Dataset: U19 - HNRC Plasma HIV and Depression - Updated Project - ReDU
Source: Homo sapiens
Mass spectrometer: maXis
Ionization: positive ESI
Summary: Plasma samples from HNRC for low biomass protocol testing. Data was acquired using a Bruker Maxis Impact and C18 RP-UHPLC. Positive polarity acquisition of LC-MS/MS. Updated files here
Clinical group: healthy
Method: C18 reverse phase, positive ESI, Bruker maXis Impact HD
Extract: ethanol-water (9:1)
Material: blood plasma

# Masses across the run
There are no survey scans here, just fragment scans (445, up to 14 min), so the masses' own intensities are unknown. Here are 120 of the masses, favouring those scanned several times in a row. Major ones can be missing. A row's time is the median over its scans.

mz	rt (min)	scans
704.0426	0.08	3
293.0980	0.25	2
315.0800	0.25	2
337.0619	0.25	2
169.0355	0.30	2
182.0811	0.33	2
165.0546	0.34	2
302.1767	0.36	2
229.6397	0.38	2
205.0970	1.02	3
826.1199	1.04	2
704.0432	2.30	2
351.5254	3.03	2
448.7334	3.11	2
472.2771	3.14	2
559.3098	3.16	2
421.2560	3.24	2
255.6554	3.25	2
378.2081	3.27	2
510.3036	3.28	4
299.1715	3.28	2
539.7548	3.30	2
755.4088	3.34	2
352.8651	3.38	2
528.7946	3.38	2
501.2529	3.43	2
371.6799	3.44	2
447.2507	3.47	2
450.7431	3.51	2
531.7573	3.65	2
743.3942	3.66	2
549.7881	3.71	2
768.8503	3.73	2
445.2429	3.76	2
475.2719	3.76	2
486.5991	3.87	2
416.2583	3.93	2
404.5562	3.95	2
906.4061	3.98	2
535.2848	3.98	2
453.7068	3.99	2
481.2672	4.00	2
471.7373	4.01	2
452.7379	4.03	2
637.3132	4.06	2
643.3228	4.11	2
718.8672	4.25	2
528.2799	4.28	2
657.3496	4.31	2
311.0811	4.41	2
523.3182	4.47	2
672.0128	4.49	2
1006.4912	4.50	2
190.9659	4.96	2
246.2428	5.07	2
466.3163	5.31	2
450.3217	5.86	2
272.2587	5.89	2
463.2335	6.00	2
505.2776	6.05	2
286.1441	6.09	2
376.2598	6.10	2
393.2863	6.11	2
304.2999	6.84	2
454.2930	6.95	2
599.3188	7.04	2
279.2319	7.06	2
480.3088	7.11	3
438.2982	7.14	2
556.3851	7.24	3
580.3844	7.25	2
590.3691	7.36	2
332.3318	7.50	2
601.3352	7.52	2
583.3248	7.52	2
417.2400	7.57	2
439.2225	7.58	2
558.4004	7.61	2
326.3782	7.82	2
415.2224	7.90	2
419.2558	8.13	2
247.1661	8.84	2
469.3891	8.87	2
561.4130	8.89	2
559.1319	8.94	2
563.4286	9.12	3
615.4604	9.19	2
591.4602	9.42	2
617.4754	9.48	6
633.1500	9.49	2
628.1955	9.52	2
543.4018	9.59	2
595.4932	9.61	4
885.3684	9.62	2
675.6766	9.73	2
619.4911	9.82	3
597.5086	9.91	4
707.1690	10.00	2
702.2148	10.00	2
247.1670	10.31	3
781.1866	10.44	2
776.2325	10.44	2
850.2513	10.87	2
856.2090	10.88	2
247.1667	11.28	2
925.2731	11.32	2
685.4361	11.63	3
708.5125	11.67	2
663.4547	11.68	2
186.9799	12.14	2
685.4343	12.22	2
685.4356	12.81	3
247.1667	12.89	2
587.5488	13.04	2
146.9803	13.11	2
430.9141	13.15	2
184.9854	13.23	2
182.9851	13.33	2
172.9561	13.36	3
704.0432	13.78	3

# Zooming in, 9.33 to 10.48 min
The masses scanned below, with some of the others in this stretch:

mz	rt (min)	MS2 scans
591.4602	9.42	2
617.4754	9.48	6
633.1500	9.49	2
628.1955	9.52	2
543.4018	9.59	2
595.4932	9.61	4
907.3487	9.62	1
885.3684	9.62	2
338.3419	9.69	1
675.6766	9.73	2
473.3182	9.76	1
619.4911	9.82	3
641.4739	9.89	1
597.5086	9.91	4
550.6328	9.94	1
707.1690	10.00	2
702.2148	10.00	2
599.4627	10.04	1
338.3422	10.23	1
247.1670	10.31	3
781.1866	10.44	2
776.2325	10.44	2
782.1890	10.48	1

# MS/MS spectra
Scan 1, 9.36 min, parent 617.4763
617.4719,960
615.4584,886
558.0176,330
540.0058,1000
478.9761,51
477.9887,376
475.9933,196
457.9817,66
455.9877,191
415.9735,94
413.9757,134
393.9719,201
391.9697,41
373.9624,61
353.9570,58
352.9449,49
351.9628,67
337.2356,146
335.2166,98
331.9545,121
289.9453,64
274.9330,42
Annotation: Ion formula probably C36H66NaO6+. This ion alone may not settle the call. Some main peaks are unassigned, so the spectrum may be mixed.

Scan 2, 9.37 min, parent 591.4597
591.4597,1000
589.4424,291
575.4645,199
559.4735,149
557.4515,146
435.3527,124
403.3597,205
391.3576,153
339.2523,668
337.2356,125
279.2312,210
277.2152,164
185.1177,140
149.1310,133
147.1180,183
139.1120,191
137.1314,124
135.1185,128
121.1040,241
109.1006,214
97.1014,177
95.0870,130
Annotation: Ion formula probably C34H64NaO6+.
Peaks: 591.4597: precursor; 391.3576: C26H47O2+; 339.2523: C20H35O4+; 337.2356: C18H34NaO4+; 279.2312: C18H31O2+; 277.2152: C18H29O2+; 185.1177: C10H17O3+; 139.1120: C9H15O+; 137.1314: C10H17+; 109.1006: C8H13+; 97.1014: C7H13+

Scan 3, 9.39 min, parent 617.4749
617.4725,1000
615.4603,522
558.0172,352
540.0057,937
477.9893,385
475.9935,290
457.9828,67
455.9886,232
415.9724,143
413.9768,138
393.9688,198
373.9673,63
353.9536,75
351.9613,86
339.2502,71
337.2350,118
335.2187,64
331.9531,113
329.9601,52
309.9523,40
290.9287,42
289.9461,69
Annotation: Ion formula probably C36H66NaO6+. This ion alone may not settle the call. Some main peaks are unassigned, so the spectrum may be mixed.

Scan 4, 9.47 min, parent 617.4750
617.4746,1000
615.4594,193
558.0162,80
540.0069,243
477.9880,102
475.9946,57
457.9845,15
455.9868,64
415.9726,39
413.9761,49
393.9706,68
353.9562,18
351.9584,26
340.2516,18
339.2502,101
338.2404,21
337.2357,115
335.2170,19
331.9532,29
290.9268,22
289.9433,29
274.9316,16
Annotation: Ion formula probably C36H66NaO6+. This ion alone may not settle the call.

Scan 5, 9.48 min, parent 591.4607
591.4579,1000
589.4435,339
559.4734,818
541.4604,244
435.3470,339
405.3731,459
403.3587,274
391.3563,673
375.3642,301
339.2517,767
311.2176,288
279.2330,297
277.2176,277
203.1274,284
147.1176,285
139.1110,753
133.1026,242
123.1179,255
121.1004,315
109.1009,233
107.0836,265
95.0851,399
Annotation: Low-mass fragments fit 109.1009 C8H13+, 95.0851 C7H11+.

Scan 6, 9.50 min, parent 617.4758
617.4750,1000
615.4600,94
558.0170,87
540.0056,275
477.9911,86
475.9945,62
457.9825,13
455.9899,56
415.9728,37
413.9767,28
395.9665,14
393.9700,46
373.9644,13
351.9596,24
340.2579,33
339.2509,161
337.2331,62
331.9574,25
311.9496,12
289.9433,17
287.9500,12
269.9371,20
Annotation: Ion formula probably C36H66NaO6+. This ion alone may not settle the call.

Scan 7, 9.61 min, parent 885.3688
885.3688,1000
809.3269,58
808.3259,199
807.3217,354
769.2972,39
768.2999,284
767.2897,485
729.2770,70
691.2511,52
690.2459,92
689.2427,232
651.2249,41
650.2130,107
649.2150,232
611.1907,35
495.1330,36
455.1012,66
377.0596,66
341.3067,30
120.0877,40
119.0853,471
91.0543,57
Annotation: Tentatively CC(C)(c1ccccc1)c1ccc(OP2(=O)OCC3(CO2)COP(=O)(Oc2ccc(C(C)(C)c4ccccc4)cc2C(C)(C)c2ccccc2)OC3)c(C(C)(C)c2ccccc2)c1 (C53H58O8P2, [M+H]+).
Candidates for C53H58O8P2 [M+H]+, with the chance of each: 0.55 CC(C)(c1ccccc1)c1ccc(OP2(=O)OCC3(CO2)COP(=O)(Oc2ccc(C(C)(C)c4ccccc4)cc2C(C)(C)c2ccccc2)OC3)c(C(C)(C)c2ccccc2)c1; 0.45 something else
Peaks: 885.3688: precursor; 808.3259: C47H54O8P2+•; 807.3217: C47H53O8P2+; 769.2972: C51H47O3P2+; 768.2999: C51H45O5P+•; 691.2511: C45H41O3P2+; 651.2249: C35H41O8P2+; 650.2130: C42H36O3P2+•; 649.2150: C42H34O5P+; 611.1907: C39H33O3P2+; 495.1330: C23H29O8P2+; 455.1012: C20H25O8P2+; 119.0853: C9H11+; 91.0543: C7H7+

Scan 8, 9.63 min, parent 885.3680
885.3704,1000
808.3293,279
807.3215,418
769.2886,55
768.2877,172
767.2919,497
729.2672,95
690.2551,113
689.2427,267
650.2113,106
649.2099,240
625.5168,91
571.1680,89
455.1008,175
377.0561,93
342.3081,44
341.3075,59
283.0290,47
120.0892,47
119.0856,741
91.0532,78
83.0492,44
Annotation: Neutral losses: C6H6 to 807.3215. Low-mass fragments fit 119.0856 C9H11+, 83.0492 C5H7O+.

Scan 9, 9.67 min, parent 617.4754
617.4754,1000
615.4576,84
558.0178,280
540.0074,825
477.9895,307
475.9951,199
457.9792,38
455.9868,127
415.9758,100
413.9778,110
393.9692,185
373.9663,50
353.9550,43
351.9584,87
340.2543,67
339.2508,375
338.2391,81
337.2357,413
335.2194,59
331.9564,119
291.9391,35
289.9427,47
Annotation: Ion formula probably C36H66NaO6+. This ion alone may not settle the call. Some main peaks are unassigned, so the spectrum may be mixed.

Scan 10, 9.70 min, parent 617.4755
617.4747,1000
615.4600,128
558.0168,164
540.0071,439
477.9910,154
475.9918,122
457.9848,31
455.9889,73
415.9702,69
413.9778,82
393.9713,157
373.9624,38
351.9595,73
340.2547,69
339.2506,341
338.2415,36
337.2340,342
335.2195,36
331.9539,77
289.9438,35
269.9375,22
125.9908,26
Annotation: Ion formula probably C36H66NaO6+. This ion alone may not settle the call.

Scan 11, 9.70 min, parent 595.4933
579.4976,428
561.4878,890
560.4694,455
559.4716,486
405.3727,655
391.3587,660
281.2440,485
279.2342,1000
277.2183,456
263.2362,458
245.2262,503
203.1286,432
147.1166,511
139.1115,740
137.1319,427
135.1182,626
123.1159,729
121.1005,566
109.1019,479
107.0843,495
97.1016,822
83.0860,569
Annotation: Ion formula probably C36H67O6+.

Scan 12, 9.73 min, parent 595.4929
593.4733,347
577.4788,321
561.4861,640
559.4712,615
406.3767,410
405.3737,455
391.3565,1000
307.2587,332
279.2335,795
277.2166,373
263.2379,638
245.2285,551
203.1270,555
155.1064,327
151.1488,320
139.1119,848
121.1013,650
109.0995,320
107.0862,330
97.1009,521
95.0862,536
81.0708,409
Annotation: A weak lead: FA 36:3;O4, C36H66O6, [M+H]+.
Peaks: 559.4712: C36H63O4+; 405.3737: C27H49O2+; 391.3565: C26H47O2+; 277.2166: C18H29O2+; 203.1270: C10H19O4+; 155.1064: C9H15O2+; 151.1488: C11H19+; 139.1119: C9H15O+; 121.1013: C9H13+; 107.0862: C8H11+; 97.1009: C7H13+; 95.0862: C7H11+; 81.0708: C6H9+

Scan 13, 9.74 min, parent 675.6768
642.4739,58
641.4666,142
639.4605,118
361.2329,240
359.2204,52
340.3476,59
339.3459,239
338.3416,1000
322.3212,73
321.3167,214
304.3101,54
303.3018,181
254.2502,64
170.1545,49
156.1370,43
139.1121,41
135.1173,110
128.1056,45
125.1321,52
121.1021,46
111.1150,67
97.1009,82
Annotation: The ion is C44H87N2O2+.

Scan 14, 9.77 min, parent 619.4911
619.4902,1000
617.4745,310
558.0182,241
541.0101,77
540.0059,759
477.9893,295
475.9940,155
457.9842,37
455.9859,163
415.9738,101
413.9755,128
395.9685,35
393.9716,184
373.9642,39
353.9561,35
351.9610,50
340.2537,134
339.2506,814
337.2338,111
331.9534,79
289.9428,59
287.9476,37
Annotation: Ion formula probably C36H68NaO6+. This ion alone may not settle the call.

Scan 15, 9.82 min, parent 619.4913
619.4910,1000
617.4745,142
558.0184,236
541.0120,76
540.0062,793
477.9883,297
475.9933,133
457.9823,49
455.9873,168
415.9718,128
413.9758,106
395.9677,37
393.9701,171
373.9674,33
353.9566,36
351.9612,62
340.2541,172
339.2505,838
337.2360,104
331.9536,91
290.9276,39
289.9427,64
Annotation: Ion formula probably C36H68NaO6+. This ion alone may not settle the call. Some main peaks are unassigned, so the spectrum may be mixed.

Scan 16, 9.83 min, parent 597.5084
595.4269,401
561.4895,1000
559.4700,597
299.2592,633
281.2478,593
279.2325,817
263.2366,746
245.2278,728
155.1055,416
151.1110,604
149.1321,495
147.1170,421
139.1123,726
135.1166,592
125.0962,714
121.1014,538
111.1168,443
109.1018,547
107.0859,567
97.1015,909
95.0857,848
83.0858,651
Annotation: Ion formula probably C36H69O6+.
Peaks: 281.2478: C18H33O2+; 279.2325: C18H31O2+; 263.2366: C18H31O+; 155.1055: C9H15O2+; 151.1110: C10H15O+; 149.1321: C11H17+; 147.1170: C11H15+; 139.1123: C9H15O+; 135.1166: C10H15+; 125.0962: C8H13O+; 121.1014: C9H13+; 111.1168: C8H15+; 109.1018: C8H13+; 107.0859: C8H11+; 97.1015: C7H13+; 95.0857: C7H11+; 83.0858: C6H11+

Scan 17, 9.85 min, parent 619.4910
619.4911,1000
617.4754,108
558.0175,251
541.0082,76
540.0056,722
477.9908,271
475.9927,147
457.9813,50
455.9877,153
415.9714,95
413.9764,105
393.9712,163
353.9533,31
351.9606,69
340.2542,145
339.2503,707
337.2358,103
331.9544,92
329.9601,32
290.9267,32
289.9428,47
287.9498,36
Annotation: Ion formula probably C36H68NaO6+. This ion alone may not settle the call. Some main peaks are unassigned, so the spectrum may be mixed.

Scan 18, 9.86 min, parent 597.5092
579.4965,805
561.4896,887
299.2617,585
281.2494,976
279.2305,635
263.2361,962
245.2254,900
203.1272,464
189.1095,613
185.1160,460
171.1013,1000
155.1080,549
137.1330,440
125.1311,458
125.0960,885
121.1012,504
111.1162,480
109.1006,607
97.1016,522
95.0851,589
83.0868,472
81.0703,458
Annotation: Ion formula probably C36H69O6+.
Peaks: 579.4965: C36H67O5+; 279.2305: C18H31O2+; 263.2361: C18H31O+; 245.2254: C18H29+; 203.1272: C10H19O4+; 171.1013: C9H15O3+; 137.1330: C10H17+; 125.0960: C8H13O+; 121.1012: C9H13+; 111.1162: C8H15+; 109.1006: C8H13+; 97.1016: C7H13+; 95.0851: C7H11+; 81.0703: C6H9+

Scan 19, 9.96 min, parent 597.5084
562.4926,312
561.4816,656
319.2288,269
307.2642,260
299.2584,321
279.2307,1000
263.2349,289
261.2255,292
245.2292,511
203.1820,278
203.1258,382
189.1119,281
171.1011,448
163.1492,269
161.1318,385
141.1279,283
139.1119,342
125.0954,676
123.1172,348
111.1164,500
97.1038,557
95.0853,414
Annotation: Ion formula probably C36H69O6+.

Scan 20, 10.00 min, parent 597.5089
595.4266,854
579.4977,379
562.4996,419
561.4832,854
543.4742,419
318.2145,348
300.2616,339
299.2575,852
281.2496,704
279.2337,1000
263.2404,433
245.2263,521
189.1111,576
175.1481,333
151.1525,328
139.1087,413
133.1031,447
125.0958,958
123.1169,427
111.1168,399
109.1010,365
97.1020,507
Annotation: Ion formula probably C36H69O6+.

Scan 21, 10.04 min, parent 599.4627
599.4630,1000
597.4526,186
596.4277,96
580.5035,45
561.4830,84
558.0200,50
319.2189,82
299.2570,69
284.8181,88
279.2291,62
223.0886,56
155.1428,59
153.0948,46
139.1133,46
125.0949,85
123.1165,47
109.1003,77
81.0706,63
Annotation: Low-mass fragments fit 155.1428 C10H19O+, 123.1165 C9H15+.

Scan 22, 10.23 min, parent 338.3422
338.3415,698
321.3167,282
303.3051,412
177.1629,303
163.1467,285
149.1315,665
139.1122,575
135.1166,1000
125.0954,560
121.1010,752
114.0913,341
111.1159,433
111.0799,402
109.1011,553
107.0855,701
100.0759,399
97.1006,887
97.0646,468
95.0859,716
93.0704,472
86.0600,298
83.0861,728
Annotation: Ion C22H44NO+, likely [M+H]+ of C22H43NO; structure open. Class: Fatty Acyls.
Peaks: 338.3415: precursor; 303.3051: C22H39+; 177.1629: C13H21+; 149.1315: C11H17+; 139.1122: C9H15O+; 135.1166: C10H15+; 125.0954: C8H13O+; 121.1010: C9H13+; 114.0913: C6H12NO+; 111.1159: C8H15+; 111.0799: C7H11O+; 109.1011: C8H13+; 107.0855: C8H11+; 100.0759: C5H10NO+; 97.1006: C7H13+; 97.0646: C6H9O+; 95.0859: C7H11+; 93.0704: C7H9+; 86.0600: C4H8NO+; 83.0861: C6H11+

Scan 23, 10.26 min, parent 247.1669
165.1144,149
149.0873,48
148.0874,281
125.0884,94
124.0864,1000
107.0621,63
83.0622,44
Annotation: Ion formula probably C12H19N6+.
Peaks: 148.0874: C8H10N3+; 124.0864: C6H10N3+

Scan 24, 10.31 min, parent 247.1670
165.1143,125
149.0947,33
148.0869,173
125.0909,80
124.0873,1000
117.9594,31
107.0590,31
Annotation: Ion formula probably C12H19N6+.
Peaks: 148.0869: C8H10N3+; 124.0873: C6H10N3+

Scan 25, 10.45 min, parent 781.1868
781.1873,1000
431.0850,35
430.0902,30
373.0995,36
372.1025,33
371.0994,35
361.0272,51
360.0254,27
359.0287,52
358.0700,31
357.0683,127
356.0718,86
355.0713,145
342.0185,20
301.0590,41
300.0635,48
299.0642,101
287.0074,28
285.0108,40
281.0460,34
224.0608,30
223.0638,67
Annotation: Reads as siloxane background ion.

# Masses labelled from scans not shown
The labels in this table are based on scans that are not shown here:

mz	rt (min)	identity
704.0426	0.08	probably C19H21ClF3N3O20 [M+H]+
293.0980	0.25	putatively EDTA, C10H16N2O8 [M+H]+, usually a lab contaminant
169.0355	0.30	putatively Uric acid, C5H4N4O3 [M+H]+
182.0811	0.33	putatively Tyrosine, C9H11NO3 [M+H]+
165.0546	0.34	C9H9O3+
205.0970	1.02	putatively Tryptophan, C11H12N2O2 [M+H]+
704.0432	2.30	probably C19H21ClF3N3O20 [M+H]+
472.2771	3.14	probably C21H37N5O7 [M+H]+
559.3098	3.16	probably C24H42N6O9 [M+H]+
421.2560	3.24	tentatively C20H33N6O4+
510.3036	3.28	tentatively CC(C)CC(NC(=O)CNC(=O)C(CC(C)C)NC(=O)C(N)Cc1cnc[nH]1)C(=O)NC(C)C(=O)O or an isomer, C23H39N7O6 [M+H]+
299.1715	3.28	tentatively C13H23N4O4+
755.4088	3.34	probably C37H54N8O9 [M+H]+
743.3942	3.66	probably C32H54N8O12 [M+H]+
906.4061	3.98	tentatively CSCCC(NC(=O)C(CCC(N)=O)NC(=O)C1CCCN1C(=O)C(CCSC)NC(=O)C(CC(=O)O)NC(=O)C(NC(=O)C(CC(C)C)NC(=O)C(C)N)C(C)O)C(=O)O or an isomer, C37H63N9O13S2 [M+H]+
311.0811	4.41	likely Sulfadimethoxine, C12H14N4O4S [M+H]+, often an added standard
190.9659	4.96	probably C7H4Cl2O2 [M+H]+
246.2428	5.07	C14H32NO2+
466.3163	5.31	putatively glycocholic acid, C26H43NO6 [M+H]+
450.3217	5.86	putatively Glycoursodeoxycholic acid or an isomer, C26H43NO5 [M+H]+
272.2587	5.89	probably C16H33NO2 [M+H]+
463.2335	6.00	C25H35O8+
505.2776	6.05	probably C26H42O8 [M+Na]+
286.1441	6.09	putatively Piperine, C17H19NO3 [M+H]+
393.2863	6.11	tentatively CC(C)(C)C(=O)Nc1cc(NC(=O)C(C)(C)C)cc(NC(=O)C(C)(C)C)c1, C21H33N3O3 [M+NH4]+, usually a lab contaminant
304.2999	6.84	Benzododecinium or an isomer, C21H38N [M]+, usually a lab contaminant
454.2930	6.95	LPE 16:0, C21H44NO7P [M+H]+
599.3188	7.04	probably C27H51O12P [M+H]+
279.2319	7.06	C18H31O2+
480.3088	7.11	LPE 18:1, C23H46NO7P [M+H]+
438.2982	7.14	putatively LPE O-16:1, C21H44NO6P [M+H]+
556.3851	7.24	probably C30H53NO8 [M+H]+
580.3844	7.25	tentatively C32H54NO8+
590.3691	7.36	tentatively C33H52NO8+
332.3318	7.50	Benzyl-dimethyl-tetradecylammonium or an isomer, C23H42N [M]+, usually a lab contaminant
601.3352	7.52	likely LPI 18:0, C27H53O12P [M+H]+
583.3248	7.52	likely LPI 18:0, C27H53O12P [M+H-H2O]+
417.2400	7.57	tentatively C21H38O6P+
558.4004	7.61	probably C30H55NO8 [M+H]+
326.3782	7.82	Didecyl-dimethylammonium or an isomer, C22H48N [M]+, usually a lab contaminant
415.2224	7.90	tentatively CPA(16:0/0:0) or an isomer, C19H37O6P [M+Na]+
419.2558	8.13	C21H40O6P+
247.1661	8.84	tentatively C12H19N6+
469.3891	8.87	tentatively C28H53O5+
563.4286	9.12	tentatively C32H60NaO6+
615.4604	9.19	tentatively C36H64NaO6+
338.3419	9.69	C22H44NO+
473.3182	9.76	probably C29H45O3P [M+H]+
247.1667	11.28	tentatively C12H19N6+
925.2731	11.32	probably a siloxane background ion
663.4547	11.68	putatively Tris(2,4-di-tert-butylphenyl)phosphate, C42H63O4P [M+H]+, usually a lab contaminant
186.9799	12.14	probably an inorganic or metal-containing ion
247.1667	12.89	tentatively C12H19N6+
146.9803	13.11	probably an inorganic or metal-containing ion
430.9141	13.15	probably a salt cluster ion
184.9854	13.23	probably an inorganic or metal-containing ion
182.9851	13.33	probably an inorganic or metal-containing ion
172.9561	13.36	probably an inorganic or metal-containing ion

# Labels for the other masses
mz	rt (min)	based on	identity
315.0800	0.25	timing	probably [M+Na]+ of the molecule that gives 293.0980 (putatively EDTA), usually a lab contaminant
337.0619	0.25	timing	probably [M+2Na-H]+ of the molecule that gives 293.0980 (putatively EDTA), usually a lab contaminant
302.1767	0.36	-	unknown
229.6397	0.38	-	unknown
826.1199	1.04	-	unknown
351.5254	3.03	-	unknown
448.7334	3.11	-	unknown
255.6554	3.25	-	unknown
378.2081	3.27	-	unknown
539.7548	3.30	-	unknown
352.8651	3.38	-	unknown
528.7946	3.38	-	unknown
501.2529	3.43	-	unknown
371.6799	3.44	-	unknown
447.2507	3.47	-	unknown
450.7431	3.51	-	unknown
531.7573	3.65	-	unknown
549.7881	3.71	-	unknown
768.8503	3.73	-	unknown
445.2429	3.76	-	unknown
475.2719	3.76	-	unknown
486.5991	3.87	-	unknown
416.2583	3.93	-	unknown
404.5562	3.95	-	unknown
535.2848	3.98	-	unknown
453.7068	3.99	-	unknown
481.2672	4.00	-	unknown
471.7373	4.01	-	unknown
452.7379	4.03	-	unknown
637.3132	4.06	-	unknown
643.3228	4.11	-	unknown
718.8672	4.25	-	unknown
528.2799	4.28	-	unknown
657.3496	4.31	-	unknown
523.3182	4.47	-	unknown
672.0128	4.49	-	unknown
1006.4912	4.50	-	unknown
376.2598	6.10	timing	probably [M+H]+ of the molecule that gives 393.2863 (C21H33N3O3), usually a lab contaminant
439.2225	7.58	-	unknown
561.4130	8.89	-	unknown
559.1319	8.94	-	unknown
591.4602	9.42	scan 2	tentatively C34H64NaO6+
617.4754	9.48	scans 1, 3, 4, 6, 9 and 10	tentatively C36H66NaO6+ (the spectrum may be mixed)
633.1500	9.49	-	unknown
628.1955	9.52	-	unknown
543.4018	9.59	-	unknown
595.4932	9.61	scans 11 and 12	tentatively FA 36:3;O4, C36H66O6 [M+H]+
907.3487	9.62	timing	probably [M+Na]+ of the molecule that gives 885.3684 (C53H58O8P2), usually a lab contaminant
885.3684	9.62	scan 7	tentatively CC(C)(c1ccccc1)c1ccc(OP2(=O)OCC3(CO2)COP(=O)(Oc2ccc(C(C)(C)c4ccccc4)cc2C(C)(C)c2ccccc2)OC3)c(C(C)(C)c2ccccc2)c1, C53H58O8P2 [M+H]+, usually a lab contaminant
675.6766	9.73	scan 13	probably C44H87N2O2+
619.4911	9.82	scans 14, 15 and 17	tentatively C36H68NaO6+
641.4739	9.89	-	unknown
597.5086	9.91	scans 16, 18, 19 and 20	tentatively C36H69O6+
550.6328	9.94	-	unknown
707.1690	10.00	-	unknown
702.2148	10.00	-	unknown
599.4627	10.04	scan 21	unknown
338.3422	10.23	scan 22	probably C22H43NO [M+H]+
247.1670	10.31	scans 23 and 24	tentatively C12H19N6+
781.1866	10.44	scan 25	probably a siloxane background ion
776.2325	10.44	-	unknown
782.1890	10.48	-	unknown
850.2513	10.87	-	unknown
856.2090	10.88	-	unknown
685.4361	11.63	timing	probably [M+Na]+ of the molecule that gives 663.4547 (putatively Tris(2,4-di-tert-butylphenyl)phosphate), usually a lab contaminant
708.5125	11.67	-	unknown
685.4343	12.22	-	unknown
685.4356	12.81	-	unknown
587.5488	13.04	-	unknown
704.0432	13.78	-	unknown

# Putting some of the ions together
- At 0.25 min, 3 masses probably come from one molecule, putatively EDTA (C10H16N2O8), usually a lab contaminant: 293.0980 [M+H]+, 315.0800 [M+Na]+ and 337.0619 [M+2Na-H]+.
- At 6.11 min, 2 masses probably come from one molecule, tentatively CC(C)(C)C(=O)Nc1cc(NC(=O)C(C)(C)C)cc(NC(=O)C(C)(C)C)c1 (C21H33N3O3), usually a lab contaminant: 393.2863 [M+NH4]+ and 376.2598 [M+H]+.
- At 9.62 min, 2 masses probably come from one molecule, tentatively CC(C)(c1ccccc1)c1ccc(OP2(=O)OCC3(CO2)COP(=O)(Oc2ccc(C(C)(C)c4ccccc4)cc2C(C)(C)c2ccccc2)OC3)c(C(C)(C)c2ccccc2)c1 (C53H58O8P2), usually a lab contaminant: 885.3684 [M+H]+ and 907.3487 [M+Na]+.
- At 11.68 min, 2 masses probably come from one molecule, putatively Tris(2,4-di-tert-butylphenyl)phosphate (C42H63O4P), usually a lab contaminant: 663.4547 [M+H]+ and 685.4361 [M+Na]+.